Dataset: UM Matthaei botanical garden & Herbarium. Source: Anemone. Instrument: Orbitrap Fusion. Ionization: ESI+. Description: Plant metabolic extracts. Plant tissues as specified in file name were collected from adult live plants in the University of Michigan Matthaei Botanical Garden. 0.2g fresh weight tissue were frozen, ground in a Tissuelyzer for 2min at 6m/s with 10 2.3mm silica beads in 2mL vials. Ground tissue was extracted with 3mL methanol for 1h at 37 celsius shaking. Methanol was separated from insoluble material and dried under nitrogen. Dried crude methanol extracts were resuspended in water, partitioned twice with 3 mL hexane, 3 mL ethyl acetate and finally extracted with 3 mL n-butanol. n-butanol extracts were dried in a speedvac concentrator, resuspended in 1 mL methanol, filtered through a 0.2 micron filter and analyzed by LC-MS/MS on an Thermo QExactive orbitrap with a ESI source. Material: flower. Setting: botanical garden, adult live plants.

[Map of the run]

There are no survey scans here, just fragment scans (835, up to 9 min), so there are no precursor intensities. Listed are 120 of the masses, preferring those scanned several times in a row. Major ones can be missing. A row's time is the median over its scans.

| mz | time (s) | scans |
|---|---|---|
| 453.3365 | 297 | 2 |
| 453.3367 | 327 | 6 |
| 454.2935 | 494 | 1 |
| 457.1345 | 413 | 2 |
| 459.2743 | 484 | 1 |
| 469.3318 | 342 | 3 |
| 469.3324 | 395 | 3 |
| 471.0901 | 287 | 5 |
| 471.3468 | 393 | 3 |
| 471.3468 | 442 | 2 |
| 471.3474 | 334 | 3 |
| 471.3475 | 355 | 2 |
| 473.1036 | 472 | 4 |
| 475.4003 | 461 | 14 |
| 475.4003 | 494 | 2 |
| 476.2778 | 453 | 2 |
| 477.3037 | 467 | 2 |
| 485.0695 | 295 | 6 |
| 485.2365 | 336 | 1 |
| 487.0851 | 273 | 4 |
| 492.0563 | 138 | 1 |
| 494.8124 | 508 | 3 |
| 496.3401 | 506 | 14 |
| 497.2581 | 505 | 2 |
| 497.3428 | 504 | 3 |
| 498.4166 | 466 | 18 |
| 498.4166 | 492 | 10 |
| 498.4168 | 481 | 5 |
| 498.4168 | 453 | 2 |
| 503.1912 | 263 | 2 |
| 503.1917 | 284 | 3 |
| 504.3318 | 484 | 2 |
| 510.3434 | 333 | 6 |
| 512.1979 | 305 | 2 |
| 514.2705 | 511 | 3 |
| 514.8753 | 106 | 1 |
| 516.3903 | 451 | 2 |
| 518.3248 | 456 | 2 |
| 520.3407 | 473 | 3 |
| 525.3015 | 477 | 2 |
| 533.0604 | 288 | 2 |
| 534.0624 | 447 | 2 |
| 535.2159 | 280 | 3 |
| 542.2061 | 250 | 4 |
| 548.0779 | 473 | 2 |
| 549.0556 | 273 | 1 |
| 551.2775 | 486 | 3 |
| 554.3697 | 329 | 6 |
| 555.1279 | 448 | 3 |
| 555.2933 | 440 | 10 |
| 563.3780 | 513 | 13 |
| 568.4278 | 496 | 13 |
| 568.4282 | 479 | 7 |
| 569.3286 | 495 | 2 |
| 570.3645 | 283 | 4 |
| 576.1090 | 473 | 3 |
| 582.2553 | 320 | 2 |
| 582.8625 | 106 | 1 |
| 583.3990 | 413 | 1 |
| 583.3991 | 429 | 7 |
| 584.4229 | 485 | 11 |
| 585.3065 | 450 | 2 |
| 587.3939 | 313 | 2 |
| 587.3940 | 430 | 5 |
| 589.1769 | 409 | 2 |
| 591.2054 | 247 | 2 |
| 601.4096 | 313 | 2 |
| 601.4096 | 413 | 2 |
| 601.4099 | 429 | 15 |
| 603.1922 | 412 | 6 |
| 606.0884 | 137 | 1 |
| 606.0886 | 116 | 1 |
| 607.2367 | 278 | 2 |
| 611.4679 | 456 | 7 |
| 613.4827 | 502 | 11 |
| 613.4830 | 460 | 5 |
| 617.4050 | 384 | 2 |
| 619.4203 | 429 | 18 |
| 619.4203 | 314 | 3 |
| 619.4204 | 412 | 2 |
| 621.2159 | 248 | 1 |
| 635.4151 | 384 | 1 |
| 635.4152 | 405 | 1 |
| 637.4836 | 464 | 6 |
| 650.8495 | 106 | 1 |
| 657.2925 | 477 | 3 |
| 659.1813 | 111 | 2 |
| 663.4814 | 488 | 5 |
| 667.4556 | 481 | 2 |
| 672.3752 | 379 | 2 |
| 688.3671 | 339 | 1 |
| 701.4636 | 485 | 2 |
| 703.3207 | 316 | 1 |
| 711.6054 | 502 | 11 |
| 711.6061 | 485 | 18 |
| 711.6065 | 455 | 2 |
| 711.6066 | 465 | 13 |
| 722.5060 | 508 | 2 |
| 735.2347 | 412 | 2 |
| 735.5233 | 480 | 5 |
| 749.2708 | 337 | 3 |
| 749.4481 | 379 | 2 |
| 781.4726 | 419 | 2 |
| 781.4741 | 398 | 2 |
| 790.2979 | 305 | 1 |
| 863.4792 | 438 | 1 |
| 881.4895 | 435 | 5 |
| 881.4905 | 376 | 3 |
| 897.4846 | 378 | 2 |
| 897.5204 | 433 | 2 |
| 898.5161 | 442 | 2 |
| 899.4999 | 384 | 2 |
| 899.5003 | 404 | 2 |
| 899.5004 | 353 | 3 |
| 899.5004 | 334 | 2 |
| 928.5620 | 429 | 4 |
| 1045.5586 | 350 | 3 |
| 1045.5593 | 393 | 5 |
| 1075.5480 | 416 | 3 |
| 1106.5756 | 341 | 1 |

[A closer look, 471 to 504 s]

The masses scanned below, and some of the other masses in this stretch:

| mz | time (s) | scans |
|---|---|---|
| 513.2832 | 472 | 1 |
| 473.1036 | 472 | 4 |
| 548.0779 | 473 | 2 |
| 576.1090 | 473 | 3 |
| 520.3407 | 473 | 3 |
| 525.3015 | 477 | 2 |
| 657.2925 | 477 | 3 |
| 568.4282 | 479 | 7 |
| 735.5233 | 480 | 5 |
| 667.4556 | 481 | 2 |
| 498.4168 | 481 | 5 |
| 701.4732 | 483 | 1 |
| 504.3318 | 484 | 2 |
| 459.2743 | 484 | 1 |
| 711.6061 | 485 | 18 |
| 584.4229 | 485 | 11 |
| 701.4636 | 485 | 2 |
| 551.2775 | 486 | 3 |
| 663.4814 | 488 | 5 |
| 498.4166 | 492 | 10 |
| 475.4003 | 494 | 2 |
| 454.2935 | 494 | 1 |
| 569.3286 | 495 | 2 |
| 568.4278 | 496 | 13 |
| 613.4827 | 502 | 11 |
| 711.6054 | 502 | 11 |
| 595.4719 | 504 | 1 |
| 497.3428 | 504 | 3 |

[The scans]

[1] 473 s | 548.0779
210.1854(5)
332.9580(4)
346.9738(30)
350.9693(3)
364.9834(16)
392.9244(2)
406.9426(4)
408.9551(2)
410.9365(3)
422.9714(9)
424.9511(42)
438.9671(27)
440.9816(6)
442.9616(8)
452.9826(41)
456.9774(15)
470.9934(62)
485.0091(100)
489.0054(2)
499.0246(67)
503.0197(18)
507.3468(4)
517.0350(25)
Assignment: Neutral losses: CH5N to 517.0350, C2H7N to 503.0197. Formula: undetermined. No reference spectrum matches.

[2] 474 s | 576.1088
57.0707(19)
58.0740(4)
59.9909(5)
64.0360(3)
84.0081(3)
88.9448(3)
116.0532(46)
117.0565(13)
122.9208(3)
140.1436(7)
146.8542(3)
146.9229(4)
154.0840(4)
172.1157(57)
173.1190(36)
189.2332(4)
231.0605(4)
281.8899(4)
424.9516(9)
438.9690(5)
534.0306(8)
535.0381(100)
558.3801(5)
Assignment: By mass alone: 140.1436 C9H18N+, 57.0707 C4H9+. Formula: undetermined. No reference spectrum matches.

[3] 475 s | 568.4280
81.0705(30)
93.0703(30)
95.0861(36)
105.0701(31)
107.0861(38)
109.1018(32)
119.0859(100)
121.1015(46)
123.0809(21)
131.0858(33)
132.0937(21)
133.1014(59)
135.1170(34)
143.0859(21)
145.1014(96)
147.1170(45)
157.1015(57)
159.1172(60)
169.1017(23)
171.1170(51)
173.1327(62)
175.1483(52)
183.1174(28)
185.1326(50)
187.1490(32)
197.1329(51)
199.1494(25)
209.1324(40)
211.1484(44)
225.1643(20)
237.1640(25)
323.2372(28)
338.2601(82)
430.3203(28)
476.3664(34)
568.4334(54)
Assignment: By mass alone: 173.1327 C13H17+, 171.1170 C13H15+, 169.1017 C13H13+, 159.1172 C12H15+, 157.1015 C12H13+, 147.1170 C11H15+, 145.1014 C11H13+, 143.0859 C11H11+, 135.1170 C10H15+, 133.1014 C10H13+, 131.0858 C10H11+, 123.0809 C8H11O+, 121.1015 C9H13+, 119.0859 C9H11+, 109.1018 C8H13+, 107.0861 C8H11+, 105.0701 C8H9+, 95.0861 C7H11+, 93.0703 C7H9+, 81.0705 C6H9+. Formula candidates: C36H59NO2P+ 0.14. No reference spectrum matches.

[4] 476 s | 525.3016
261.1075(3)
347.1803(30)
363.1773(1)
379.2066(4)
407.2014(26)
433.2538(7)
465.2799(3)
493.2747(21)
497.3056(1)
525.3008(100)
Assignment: Neutral losses: CH4O to 493.2747, C2H4O2 to 465.2799. Formula candidates: C23H45N2O11+ 0.32. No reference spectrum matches.

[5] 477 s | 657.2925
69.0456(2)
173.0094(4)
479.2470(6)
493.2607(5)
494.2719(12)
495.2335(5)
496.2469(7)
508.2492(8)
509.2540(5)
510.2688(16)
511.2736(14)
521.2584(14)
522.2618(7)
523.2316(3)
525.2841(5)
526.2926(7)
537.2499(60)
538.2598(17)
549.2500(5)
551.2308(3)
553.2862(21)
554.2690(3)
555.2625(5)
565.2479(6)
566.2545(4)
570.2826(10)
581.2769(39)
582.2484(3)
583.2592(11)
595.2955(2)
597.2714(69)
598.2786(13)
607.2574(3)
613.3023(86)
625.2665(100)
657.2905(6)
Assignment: Likely formula C36H40N4O8 ([M+H]+, ion C36H41N4O8+). Estimated probability 0.93.
Peaks:
- m/z 494.2719 C33H36NO3+ loss of C3H5N3O5
- m/z 508.2492 C33H34NO4+ loss of C3H7N3O4
- m/z 521.2584 C34H35NO4+•
- m/z 538.2598 C34H36NO5+ loss of C2H5N3O3
- m/z 555.2625 C32H35N4O5+ loss of C4H6O3
- m/z 565.2479 C33H33N4O5+ loss of C3H8O3
- m/z 566.2545 C35H36NO6+ loss of CH5N3O2
- m/z 581.2769 C34H37N4O5+ loss of C2H4O3
- m/z 583.2592 C35H37NO7+•
- m/z 597.2714 C34H37N4O6+ loss of C2H4O2
- m/z 613.3023 C35H41N4O6+ loss of CO2
- m/z 625.2665 C35H37N4O7+ loss of CH4O
- m/z 657.2905 precursor

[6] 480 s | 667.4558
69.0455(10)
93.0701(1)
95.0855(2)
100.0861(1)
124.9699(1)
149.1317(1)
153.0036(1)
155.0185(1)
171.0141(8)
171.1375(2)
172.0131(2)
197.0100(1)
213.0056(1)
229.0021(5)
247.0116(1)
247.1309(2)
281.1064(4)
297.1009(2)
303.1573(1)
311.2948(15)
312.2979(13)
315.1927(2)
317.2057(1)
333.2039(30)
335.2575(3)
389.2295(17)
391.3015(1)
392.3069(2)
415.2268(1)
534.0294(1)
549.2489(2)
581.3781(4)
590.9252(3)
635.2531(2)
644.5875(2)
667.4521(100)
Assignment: Tentative composition C39H64NaO7+. A better scan would help confirm this. Estimated probability 0.69.
Peaks:
- m/z 95.0855 C7H11+
- m/z 171.1375 C10H19O2+
- m/z 247.1309 C13H20NaO3+
- m/z 303.1573 C16H24NaO4+
- m/z 311.2948 C20H39O2+
- m/z 315.1927 C18H28NaO3+
- m/z 333.2039 C18H30NaO4+
- m/z 389.2295 C21H34NaO5+
- m/z 667.4521 precursor

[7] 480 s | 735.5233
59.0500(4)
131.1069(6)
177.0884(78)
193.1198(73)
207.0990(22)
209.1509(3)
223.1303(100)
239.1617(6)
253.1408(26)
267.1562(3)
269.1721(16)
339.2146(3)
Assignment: By mass alone: 131.1069 C7H15O2+. Formula candidates: C37H76NaO12+ 0.27. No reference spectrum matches.

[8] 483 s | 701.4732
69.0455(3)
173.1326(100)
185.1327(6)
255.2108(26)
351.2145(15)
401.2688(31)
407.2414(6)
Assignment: [M+H]+ of C45H64O6; a weak lead is CC(C)c1ccc2c(c1)CCC1C(C)(C(=O)OCC(CO)(CO)COC(=O)C3(C)CCCC4(C)c5ccc(C(C)C)cc5CCC34)CCCC21C or something close to it. Estimated probability 0.51. Likely class: Prenol lipids.
Peaks:
- m/z 173.1326 C13H17+
- m/z 185.1327 C14H17+
- m/z 255.2108 C19H27+
- m/z 401.2688 C25H37O4+
- m/z 407.2414 C23H35O6+
Ranked candidates for C45H64O6 [M+H]+:
- CC(C)c1ccc2c(c1)CCC1C(C)(C(=O)OCC(CO)(CO)COC(=O)C3(C)CCCC4(C)c5ccc(C(C)C)cc5CCC34)CCCC21C, p=0.30
- CC(C)c1ccc2c(c1)CCC1CC(C)(C(=O)OCC(CO)(CO)COC(=O)C3(C)CCC4(C)c5ccc(C(C)C)cc5CCC4C3)CCC21C, p=0.08
- CC(C)c1ccc2c(c1)CCC1C(C)C(C(=O)OCC(CO)(CO)COC(=O)C3(C)CCCC4(C)c5ccc(C(C)C)cc5CCC34)CCC21C, p=0.04
- none of these, p=0.58

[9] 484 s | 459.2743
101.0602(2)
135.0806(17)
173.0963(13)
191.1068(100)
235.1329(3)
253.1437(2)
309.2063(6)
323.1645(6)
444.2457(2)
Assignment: [M+H]+ of C27H38O6, probably CCCCOCCOCC(O)COc1ccc(C(C)(C)c2ccc(OCC3CO3)cc2)cc1. Estimated probability 0.70.
Peaks:
- m/z 135.0806 C9H11O+
- m/z 173.0963 C12H13O+
- m/z 191.1068 C12H15O2+ (piece *C(C)(C)c1ccc(OCC2CO2)cc1)
- m/z 309.2063 C18H29O4+ (piece *C(C)(C)c1ccc(OCC(O)COCCOCCCC)cc1)
Ranked candidates for C27H38O6 [M+H]+:
- CCCCOCCOCC(O)COc1ccc(C(C)(C)c2ccc(OCC3CO3)cc2)cc1, p=0.70
- none of these, p=0.30

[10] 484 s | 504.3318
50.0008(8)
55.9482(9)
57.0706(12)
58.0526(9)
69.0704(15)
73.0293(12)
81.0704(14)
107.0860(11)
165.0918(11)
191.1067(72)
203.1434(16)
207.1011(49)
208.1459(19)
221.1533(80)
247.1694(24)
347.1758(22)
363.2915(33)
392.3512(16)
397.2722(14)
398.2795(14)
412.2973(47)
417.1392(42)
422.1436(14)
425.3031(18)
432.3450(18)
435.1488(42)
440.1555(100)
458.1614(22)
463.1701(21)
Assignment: Likely formula C29H42O6 ([M+NH4]+, ion C29H46NO6+). Estimated probability 0.90. Likely class: Benzene and substituted derivatives. A better scan would help confirm this.
Peaks:
- m/z 57.0706 C4H9+
- m/z 69.0704 C5H9+
- m/z 73.0293 C3H5O2+
- m/z 81.0704 C6H9+
- m/z 107.0860 C8H11+
- m/z 165.0918 C10H13O2+
- m/z 191.1067 C12H15O2+
- m/z 203.1434 C14H19O+
- m/z 207.1011 C12H15O3+
- m/z 208.1459 C13H20O2+•
- m/z 221.1533 C14H21O2+
- m/z 247.1694 C16H23O2+
- m/z 363.2915 C23H39O3+ loss of C6H7NO3
- m/z 397.2722 C26H37O3+ loss of C3H9NO3
- m/z 412.2973 C27H40O3+•

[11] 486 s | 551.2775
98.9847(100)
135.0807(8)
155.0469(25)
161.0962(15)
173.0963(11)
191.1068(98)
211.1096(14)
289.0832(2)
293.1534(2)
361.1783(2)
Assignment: Ion formula C29H44O8P+; adduct and structure open. Estimated probability 0.91.
Peaks:
- m/z 98.9847 H4O4P+
- m/z 135.0807 C9H11O+
- m/z 155.0469 C4H12O4P+
- m/z 161.0962 C11H13O+
- m/z 173.0963 C12H13O+
- m/z 191.1068 C12H15O2+
- m/z 211.1096 C8H20O4P+

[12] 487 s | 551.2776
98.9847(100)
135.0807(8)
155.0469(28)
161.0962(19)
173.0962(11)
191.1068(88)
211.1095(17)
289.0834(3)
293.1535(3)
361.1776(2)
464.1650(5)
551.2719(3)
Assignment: Likely formula C29H43O8P ([M+H]+, ion C29H44O8P+). Estimated probability 0.91.
Peaks:
- m/z 98.9847 H4O4P+
- m/z 135.0807 C9H11O+
- m/z 155.0469 C4H12O4P+
- m/z 161.0962 C11H13O+
- m/z 173.0962 C12H13O+
- m/z 191.1068 C12H15O2+
- m/z 211.1095 C8H20O4P+
- m/z 551.2719 precursor
Ranked candidates for C29H43O8P [M+H]+:
- CCCCOP(=O)(OCCCC)OCC(O)COc1ccc(C(C)(C)c2ccc(OCC3CO3)cc2)cc1 (in silico), p=0.20
- none of these, p=0.80

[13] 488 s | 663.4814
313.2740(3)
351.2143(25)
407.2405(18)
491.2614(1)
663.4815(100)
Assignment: [M+Na]+ of C37H68O8; a weak lead is CCCCCC(O)C=CC1C(O)CC(O)C1CCCCCCC(=O)OCC(O)COC(=O)CCCCCCCCCCC(C)C or something close to it. Estimated probability 0.51.
Peaks:
- m/z 313.2740 C19H37O3+
- m/z 351.2143 C18H32NaO5+
- m/z 407.2405 C21H36NaO6+
- m/z 663.4815 precursor

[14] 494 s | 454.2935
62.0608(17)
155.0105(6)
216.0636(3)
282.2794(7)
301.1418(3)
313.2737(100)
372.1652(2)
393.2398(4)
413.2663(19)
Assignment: Fragments are those of a lysophosphatidylethanolamine. Mass fits LPE 16:0, C21H44NO7P, as [M+H]+. Branching and the place of the chain on the backbone are not determined.
Peaks:
- m/z 62.0608 C2H8NO+
- m/z 155.0105 C3H8O5P+
- m/z 282.2794 C18H36NO+ loss of C3H9O6P
- m/z 313.2737 C19H37O3+ loss of C2H8NO4P
- m/z 393.2398 C19H38O6P+ loss of C2H7NO
- m/z 413.2663 C19H42O7P+ loss of C2H3N

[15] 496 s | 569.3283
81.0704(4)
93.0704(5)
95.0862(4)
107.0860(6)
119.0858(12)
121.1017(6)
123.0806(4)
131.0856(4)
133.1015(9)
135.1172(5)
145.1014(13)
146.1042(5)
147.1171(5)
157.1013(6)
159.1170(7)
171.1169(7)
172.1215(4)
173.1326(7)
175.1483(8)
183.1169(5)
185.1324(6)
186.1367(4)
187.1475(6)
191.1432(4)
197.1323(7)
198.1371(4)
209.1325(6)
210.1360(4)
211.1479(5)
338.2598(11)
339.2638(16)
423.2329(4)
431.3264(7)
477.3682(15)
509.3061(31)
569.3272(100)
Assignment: Neutral losses: C2H4O2 to 509.3061. By mass alone: 173.1326 C13H17+, 171.1169 C13H15+, 159.1170 C12H15+, 157.1013 C12H13+, 147.1171 C11H15+, 145.1014 C11H13+, 135.1172 C10H15+, 133.1015 C10H13+, 131.0856 C10H11+, 123.0806 C8H11O+, 121.1017 C9H13+, 119.0858 C9H11+, 107.0860 C8H11+, 95.0862 C7H11+, 93.0704 C7H9+, 81.0704 C6H9+. Formula: undetermined. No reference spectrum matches.

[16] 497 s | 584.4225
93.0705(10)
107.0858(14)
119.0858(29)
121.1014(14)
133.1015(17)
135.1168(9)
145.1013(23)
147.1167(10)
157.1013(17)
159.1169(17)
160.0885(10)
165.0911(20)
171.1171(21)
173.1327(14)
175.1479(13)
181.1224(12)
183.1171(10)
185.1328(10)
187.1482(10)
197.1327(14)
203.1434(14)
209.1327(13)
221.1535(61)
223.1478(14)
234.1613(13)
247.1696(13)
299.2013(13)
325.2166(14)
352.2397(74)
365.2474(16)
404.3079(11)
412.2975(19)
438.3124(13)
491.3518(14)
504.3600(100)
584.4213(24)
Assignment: By mass alone: 173.1327 C13H17+, 171.1171 C13H15+, 159.1169 C12H15+, 157.1013 C12H13+, 147.1167 C11H15+, 145.1013 C11H13+, 135.1168 C10H15+, 133.1015 C10H13+, 121.1014 C9H13+, 119.0858 C9H11+, 107.0858 C8H11+, 93.0705 C7H9+. Formula candidates: C36H59NO3P+ 0.11. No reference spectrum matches.

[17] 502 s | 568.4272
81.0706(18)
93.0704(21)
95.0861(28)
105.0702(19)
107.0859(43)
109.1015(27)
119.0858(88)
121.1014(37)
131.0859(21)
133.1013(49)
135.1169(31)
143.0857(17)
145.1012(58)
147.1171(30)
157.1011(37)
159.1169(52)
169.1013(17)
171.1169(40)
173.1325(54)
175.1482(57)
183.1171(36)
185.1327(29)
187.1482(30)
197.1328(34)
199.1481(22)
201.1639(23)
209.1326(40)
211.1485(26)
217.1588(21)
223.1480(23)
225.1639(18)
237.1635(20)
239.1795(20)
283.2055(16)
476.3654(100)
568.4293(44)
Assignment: By mass alone: 173.1325 C13H17+, 171.1169 C13H15+, 169.1013 C13H13+, 159.1169 C12H15+, 157.1011 C12H13+, 147.1171 C11H15+, 145.1012 C11H13+, 143.0857 C11H11+, 135.1169 C10H15+, 133.1013 C10H13+, 131.0859 C10H11+, 121.1014 C9H13+, 119.0858 C9H11+, 109.1015 C8H13+, 107.0859 C8H11+, 105.0702 C8H9+, 95.0861 C7H11+, 93.0704 C7H9+, 81.0706 C6H9+. Formula candidates: C36H59NO2P+ 0.11. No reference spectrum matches.

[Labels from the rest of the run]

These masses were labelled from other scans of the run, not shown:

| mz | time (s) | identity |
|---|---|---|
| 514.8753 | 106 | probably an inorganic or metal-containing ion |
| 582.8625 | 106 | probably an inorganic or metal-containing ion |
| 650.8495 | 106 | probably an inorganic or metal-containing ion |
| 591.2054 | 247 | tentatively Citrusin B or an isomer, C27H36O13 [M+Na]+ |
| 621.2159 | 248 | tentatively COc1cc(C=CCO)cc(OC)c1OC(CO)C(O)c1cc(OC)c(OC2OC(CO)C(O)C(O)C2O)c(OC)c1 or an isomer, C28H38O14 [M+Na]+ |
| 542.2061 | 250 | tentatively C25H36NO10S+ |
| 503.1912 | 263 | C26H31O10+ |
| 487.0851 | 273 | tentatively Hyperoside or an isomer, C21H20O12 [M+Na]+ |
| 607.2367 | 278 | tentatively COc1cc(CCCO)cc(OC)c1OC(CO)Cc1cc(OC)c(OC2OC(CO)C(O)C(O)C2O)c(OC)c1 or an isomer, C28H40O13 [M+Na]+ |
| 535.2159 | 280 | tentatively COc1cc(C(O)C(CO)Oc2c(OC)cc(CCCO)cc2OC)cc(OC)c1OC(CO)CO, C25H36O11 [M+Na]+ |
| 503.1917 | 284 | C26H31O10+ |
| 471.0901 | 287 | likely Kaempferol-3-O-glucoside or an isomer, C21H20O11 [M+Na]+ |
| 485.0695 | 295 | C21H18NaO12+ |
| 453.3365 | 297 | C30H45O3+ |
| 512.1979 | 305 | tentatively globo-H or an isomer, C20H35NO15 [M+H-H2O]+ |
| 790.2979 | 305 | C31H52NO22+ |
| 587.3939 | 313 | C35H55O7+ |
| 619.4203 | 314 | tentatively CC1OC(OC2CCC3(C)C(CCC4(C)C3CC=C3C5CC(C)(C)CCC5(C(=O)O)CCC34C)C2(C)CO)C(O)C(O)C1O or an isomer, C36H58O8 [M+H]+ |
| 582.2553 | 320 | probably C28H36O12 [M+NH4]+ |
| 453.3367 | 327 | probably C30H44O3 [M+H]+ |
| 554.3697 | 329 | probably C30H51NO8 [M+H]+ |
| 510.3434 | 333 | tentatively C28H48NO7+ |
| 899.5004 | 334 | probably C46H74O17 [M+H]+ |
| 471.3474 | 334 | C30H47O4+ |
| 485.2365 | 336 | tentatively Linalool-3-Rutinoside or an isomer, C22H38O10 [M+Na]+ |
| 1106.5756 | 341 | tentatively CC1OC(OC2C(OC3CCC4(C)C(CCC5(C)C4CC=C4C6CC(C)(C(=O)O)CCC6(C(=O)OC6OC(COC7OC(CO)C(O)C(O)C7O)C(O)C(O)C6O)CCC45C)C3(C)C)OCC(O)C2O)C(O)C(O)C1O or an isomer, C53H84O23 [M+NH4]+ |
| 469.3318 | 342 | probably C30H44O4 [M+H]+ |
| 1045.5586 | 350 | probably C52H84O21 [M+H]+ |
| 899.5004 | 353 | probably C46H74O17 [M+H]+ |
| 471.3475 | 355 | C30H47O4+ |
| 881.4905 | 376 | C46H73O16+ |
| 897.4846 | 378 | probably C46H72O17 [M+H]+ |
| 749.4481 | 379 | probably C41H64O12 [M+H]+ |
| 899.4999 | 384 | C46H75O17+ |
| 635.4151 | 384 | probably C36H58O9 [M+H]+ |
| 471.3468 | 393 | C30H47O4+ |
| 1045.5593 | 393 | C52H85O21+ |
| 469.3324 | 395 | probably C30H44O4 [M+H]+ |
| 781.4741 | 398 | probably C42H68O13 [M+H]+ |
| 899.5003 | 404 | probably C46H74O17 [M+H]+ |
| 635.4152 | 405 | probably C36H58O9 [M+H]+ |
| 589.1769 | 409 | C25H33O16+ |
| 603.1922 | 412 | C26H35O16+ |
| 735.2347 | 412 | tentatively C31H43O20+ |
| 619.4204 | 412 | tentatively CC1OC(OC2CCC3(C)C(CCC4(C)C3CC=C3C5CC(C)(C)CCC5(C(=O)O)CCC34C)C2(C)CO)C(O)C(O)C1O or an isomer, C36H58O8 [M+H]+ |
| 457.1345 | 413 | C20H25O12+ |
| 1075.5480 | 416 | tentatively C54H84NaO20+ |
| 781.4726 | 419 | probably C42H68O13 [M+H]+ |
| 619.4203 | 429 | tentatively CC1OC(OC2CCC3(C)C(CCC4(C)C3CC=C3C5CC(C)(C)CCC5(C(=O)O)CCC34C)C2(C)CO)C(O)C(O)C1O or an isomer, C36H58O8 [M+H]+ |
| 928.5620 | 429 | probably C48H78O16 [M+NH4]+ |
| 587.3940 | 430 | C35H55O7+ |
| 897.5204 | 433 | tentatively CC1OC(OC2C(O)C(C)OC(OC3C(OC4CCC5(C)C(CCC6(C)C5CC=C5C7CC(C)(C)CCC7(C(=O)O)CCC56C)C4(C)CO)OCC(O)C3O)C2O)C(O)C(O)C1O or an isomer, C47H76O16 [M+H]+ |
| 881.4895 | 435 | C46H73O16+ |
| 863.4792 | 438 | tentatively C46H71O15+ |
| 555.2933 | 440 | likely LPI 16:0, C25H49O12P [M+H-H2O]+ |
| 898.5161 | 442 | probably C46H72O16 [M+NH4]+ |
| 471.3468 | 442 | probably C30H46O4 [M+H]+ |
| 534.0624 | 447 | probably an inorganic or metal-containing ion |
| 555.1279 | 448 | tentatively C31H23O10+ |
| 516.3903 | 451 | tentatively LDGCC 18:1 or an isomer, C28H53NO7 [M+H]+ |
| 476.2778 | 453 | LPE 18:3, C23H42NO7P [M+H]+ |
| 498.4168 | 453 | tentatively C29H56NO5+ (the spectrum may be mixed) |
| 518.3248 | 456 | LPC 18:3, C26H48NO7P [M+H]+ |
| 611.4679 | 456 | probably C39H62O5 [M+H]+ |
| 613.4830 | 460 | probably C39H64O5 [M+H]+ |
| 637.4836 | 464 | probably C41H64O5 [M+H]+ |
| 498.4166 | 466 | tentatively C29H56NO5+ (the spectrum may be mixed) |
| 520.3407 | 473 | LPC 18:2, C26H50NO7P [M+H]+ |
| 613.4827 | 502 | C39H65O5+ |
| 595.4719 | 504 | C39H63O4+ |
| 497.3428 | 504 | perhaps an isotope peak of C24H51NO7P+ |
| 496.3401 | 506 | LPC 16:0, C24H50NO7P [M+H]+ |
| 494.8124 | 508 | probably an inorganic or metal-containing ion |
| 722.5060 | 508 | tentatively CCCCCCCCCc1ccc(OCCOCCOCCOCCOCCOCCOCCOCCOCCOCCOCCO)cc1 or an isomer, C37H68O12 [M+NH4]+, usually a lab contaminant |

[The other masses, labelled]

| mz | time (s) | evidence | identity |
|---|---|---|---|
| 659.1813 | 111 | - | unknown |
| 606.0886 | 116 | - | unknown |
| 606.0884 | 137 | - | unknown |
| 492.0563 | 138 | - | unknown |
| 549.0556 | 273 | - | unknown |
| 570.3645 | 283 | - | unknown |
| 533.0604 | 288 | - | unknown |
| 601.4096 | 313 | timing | probably [M+H-H2O]+ of the molecule that gives 619.4203 (C36H58O8) |
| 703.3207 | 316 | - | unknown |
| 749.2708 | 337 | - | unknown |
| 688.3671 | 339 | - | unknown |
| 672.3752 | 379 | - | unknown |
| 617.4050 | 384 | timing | probably [M+H-H2O]+ of the molecule that gives 635.4151 (C36H58O9) |
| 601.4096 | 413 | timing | probably [M+H-H2O]+ of the molecule that gives 619.4204 (C36H58O8) |
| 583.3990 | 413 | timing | probably [M+H-2H2O]+ of the molecule that gives 619.4204 (C36H58O8) |
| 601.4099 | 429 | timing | probably [M+H-H2O]+ of the molecule that gives 619.4203 (C36H58O8) |
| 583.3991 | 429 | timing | probably [M+H-2H2O]+ of the molecule that gives 619.4203 (C36H58O8) |
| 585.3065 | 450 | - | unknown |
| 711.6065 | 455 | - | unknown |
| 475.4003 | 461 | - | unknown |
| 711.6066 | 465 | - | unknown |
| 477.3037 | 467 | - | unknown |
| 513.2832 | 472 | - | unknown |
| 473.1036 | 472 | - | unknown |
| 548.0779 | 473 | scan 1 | unknown |
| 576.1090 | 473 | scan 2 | unknown |
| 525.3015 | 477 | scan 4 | unknown |
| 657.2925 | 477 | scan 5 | probably C36H40N4O8 [M+H]+ |
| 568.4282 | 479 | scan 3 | unknown |
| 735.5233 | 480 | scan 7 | unknown |
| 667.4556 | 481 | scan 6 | tentatively C39H64NaO7+ |
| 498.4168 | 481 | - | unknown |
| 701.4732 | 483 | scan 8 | tentatively CC(C)c1ccc2c(c1)CCC1C(C)(C(=O)OCC(CO)(CO)COC(=O)C3(C)CCCC4(C)c5ccc(C(C)C)cc5CCC34)CCCC21C or an isomer, C45H64O6 [M+H]+ |
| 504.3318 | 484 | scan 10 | probably C29H42O6 [M+NH4]+ |
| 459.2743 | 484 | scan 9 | likely CCCCOCCOCC(O)COc1ccc(C(C)(C)c2ccc(OCC3CO3)cc2)cc1, C27H38O6 [M+H]+, usually a lab contaminant |
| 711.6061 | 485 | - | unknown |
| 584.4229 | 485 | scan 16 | unknown |
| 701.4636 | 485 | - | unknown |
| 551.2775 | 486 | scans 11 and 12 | probably C29H43O8P [M+H]+ |
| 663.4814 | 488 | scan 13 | tentatively CCCCCC(O)C=CC1C(O)CC(O)C1CCCCCCC(=O)OCC(O)COC(=O)CCCCCCCCCCC(C)C or an isomer, C37H68O8 [M+Na]+ |
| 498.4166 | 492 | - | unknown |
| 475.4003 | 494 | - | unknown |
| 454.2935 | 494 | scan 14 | LPE 16:0, C21H44NO7P [M+H]+ |
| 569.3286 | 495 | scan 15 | unknown |
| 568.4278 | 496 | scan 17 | unknown |
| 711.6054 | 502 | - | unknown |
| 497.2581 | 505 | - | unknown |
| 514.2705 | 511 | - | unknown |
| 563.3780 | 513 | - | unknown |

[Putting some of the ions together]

- At 314 s, 2 masses probably come from one molecule, tentatively CC1OC(OC2CCC3(C)C(CCC4(C)C3CC=C3C5CC(C)(C)CCC5(C(=O)O)CCC34C)C2(C)CO)C(O)C(O)C1O or an isomer (C36H58O8): 619.4203 [M+H]+ and 601.4096 [M+H-H2O]+.
- At 384 s, 2 masses probably come from one molecule, C36H58O9: 635.4151 [M+H]+ and 617.4050 [M+H-H2O]+.
- At 412 s, 3 masses probably come from one molecule, tentatively CC1OC(OC2CCC3(C)C(CCC4(C)C3CC=C3C5CC(C)(C)CCC5(C(=O)O)CCC34C)C2(C)CO)C(O)C(O)C1O or an isomer (C36H58O8): 619.4204 [M+H]+, 601.4096 [M+H-H2O]+ and 583.3990 [M+H-2H2O]+.
- At 429 s, 3 masses probably come from one molecule, tentatively CC1OC(OC2CCC3(C)C(CCC4(C)C3CC=C3C5CC(C)(C)CCC5(C(=O)O)CCC34C)C2(C)CO)C(O)C(O)C1O or an isomer (C36H58O8): 619.4203 [M+H]+, 601.4099 [M+H-H2O]+ and 583.3991 [M+H-2H2O]+.